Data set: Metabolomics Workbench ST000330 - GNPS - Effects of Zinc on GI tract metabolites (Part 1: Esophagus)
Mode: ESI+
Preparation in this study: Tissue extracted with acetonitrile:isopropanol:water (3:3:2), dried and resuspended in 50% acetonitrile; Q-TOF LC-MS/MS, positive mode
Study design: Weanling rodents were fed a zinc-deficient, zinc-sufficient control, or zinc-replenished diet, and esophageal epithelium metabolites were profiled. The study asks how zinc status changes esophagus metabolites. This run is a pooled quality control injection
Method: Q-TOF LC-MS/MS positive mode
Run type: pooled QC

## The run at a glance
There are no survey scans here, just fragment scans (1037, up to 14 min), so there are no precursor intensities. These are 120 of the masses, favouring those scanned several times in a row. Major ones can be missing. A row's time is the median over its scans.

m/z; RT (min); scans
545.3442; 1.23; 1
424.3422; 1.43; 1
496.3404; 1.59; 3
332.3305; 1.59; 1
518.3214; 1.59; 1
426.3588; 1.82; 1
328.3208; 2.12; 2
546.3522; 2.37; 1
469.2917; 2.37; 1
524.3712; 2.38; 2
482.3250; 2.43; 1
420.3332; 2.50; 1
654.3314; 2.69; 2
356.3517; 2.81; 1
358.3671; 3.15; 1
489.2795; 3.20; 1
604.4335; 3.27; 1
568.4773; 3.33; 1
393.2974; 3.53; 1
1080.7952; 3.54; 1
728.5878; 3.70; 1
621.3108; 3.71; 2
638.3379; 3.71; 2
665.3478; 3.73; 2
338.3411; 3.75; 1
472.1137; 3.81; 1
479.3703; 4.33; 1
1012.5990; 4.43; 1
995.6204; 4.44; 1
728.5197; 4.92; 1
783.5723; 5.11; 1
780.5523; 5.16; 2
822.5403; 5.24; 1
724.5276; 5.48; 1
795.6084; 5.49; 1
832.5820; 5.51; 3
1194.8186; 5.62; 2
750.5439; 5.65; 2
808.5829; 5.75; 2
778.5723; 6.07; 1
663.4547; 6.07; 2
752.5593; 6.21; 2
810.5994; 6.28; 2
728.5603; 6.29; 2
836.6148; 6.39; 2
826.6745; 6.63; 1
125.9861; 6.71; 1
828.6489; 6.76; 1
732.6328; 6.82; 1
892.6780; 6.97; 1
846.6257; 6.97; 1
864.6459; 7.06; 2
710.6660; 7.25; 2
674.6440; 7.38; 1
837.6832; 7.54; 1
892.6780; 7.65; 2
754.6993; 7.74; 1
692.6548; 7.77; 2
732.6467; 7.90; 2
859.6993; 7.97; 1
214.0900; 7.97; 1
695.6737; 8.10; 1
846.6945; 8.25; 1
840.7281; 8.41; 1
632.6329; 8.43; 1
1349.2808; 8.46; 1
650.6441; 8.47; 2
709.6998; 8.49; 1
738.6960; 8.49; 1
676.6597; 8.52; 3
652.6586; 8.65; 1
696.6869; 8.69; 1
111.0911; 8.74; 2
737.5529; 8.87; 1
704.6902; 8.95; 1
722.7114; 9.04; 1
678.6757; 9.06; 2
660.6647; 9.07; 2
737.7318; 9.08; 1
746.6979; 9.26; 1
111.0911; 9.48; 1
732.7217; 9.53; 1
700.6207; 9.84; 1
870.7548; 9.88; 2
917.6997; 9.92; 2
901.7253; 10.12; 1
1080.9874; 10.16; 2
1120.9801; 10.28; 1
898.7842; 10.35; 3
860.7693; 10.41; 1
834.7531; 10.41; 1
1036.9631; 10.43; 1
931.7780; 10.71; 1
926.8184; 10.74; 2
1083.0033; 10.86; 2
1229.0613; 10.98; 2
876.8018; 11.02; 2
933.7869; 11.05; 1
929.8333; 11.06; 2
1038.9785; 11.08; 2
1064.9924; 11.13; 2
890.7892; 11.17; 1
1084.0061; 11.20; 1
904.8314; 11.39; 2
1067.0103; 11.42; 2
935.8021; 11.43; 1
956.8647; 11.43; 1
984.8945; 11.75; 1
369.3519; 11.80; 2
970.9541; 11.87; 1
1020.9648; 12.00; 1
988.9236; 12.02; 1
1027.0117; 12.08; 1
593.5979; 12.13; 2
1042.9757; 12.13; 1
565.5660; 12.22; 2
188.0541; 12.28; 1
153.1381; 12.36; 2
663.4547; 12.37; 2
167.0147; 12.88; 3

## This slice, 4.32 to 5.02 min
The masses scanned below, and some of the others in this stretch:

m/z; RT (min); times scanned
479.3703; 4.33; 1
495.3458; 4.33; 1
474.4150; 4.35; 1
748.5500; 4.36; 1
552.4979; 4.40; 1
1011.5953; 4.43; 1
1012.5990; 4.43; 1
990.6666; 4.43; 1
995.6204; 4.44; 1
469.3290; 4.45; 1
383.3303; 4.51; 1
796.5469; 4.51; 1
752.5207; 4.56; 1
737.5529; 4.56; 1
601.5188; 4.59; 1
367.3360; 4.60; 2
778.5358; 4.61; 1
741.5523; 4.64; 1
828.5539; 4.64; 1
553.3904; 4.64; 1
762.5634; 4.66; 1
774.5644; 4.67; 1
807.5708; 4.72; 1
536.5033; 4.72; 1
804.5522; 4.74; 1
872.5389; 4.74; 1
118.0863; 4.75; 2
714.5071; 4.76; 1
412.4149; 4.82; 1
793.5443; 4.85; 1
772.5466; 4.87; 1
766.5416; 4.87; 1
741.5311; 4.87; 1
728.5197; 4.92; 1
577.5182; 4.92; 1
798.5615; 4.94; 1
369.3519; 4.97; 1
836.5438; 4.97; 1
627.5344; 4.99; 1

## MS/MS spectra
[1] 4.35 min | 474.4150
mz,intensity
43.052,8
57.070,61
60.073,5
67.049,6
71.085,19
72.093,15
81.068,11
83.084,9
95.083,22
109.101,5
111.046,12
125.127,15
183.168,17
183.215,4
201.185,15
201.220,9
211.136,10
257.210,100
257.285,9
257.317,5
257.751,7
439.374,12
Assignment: Assigned ions: 257.210 C15H29O3+, 71.085 C5H11+, 57.070 C4H9+. DG 12:0_12:0, C27H52O5, [M+NH4]+; diacylglycerol by its class-specific fragments.

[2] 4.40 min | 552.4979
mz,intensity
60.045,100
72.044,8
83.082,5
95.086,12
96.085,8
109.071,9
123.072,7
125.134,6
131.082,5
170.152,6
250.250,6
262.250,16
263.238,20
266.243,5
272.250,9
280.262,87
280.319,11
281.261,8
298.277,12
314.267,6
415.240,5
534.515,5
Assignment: Fragment formulas: 280.262 C18H34NO+, 60.045 C2H6NO+. Likely formula C34H65NO4 ([M+H]+, ion C34H66NO4+). (p = 0.74)

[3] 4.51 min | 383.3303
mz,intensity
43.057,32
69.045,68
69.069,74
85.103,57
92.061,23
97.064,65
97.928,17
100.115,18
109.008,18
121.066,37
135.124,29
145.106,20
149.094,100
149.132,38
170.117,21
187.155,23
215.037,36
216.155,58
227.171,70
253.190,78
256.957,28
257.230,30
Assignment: No confident formula. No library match.

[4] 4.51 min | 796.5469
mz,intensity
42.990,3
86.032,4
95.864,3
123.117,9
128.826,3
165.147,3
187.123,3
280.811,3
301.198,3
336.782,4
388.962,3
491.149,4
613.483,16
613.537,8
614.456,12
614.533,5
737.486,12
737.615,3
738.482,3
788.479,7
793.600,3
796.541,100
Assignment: Tentatively the lipid PC 34:2;O (C42H80NO9P, [M+Na]+).

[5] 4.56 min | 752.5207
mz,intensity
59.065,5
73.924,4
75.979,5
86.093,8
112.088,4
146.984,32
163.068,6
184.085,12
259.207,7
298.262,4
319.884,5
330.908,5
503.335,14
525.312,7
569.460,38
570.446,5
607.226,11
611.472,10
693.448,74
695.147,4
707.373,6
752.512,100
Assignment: Ion formula C40H76NNaO8P+; adduct and structure open.

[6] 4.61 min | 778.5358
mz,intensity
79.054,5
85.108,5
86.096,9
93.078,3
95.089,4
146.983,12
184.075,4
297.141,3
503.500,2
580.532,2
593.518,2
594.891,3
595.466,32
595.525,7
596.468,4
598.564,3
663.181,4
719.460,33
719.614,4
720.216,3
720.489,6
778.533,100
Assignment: Assigned ions: 719.460 C39H69NaO8P+, 146.983 C4H4O4P+. Likely formula C42H78NO8P ([M+Na]+, ion C42H78NNaO8P+). (p = 0.83)

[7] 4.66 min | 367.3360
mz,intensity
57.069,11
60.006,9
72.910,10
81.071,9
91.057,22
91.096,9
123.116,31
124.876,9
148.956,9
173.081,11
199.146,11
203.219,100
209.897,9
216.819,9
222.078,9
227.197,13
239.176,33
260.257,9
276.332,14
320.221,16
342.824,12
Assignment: No confident formula. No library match.

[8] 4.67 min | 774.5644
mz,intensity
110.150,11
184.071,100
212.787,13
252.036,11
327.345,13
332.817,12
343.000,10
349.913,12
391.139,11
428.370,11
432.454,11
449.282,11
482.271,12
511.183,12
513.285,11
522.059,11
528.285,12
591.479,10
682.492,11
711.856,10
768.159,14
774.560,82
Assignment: Assigned product ions: 432.454 C30H58N+, 428.370 C25H50NO4+. Ion formula probably C42H81NO9P+.

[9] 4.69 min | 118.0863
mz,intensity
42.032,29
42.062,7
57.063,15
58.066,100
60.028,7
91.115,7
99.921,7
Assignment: Ion formula C5H12NO2+; adduct and structure open. (p = 0.98)

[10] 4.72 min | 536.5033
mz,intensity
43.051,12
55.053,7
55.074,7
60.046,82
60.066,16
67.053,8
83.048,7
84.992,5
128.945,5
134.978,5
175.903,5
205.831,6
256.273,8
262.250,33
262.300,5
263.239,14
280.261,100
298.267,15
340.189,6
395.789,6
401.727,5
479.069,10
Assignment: Fragments: 84.992 C3HO3+, 83.048 C5H7O+, 67.053 C5H7+, 55.053 C4H7+. Ion formula probably C34H66NO3+.

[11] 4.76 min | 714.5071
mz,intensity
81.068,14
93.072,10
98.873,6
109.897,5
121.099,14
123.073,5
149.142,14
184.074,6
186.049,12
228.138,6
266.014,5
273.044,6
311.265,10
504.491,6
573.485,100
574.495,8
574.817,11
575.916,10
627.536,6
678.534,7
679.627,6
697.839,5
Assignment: Ion formula C39H73NO8P+; adduct and structure open. (p = 0.99)

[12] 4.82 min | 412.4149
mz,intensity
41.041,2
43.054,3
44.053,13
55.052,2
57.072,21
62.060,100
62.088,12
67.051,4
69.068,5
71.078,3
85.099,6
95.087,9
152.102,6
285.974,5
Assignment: N-acylethanolamine; NAE 24:0; C26H53NO2; [M+H]+.

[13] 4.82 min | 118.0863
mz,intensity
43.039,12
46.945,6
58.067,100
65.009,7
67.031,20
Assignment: Ion formula probably C5H12NO2+. Much of the strong signal is not assigned to this ion.

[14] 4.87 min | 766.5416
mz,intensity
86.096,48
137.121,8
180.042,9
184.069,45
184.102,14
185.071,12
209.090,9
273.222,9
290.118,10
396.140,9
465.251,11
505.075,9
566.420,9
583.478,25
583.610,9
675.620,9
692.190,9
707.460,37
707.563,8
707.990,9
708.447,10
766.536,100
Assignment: No confident formula. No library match.

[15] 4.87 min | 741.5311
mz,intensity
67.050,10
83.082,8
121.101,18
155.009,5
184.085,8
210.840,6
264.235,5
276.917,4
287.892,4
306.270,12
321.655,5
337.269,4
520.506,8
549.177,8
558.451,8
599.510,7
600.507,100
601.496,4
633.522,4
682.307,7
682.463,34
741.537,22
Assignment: Neutral losses: C2H8NO4P to 600.507. No confident formula. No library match.

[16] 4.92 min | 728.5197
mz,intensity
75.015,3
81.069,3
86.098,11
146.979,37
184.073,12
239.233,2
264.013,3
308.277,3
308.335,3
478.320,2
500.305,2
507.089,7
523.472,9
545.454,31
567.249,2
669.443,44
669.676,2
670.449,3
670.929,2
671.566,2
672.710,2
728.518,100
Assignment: Neutral losses: C3H9N to 669.443. Likely formula C38H76NO8P ([M+Na]+, ion C38H76NNaO8P+). (p = 0.72)

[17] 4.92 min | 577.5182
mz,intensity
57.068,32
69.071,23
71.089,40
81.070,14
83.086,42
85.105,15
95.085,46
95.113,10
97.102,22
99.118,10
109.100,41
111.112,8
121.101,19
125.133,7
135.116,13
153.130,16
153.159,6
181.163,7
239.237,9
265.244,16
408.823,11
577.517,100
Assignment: No confident formula. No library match.

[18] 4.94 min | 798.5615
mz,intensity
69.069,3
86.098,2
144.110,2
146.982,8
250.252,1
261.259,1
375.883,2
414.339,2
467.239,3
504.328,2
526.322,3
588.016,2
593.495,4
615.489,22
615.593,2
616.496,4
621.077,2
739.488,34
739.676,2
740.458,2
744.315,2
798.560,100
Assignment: Assigned ions: 526.322 C26H50NNaO6P+, 250.252 C17H32N+, 146.982 C4H4O4P+, 69.069 C5H9+. Ion formula C42H82NNaO9P+; adduct and structure open.

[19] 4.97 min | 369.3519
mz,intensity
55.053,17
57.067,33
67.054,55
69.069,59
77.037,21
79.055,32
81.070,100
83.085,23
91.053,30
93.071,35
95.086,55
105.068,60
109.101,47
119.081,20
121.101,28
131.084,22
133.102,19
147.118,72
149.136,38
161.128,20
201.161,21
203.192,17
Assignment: Assigned ions: 95.086 C7H11+, 81.070 C6H9+, 69.069 C5H9+, 67.054 C5H7+. Ion formula C27H45+; adduct and structure open.

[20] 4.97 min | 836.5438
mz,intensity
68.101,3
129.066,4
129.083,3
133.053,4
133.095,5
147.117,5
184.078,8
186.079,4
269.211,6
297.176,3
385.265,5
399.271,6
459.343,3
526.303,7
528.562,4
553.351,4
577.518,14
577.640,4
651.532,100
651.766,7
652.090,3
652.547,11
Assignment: Level 3: PS 40:6 | C46H78NO10P | [M+H]+.

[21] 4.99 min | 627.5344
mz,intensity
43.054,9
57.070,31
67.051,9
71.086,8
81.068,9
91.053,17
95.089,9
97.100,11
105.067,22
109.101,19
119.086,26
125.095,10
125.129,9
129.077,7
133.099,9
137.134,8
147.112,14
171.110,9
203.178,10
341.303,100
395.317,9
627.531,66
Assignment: No confident formula. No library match.

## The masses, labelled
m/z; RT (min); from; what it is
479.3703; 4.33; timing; probably [M+Na]+ of the molecule that gives 474.4150 (DG 12:0_12:0)
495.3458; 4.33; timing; probably [M+K]+ of the molecule that gives 474.4150 (DG 12:0_12:0)
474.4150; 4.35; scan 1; DG 12:0_12:0, C27H52O5 [M+NH4]+
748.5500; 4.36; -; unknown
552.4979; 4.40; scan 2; probably C34H65NO4 [M+H]+
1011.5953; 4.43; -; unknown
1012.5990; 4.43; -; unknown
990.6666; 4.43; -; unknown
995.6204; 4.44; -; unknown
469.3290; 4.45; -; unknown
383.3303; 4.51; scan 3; unknown
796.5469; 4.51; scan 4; tentatively PC 34:2;O, C42H80NO9P [M+Na]+
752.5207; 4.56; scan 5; probably C40H76NNaO8P+
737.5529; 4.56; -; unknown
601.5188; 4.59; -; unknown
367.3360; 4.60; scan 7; unknown
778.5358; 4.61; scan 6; probably C42H78NO8P [M+Na]+
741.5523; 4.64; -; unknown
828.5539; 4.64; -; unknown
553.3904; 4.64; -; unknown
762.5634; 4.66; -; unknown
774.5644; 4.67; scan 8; tentatively C42H81NO9P+
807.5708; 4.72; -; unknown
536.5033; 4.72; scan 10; tentatively C34H66NO3+
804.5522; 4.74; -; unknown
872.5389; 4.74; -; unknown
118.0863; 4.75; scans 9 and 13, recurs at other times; C5H12NO2+ (perhaps background, or a peak's tail)
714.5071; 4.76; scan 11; C39H73NO8P+
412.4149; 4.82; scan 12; NAE 24:0, C26H53NO2 [M+H]+
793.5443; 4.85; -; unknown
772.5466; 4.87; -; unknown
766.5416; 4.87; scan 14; unknown
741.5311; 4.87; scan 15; unknown
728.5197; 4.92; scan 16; probably C38H76NO8P [M+Na]+
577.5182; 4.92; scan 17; unknown
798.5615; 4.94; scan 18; probably C42H82NNaO9P+
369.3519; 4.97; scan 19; probably C27H45+
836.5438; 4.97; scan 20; PS 40:6, C46H78NO10P [M+H]+
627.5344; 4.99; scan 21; unknown

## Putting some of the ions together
- At 4.35 min, 3 masses probably come from one molecule, DG 12:0_12:0 (C27H52O5): 474.4150 [M+NH4]+, 479.3703 [M+Na]+ and 495.3458 [M+K]+.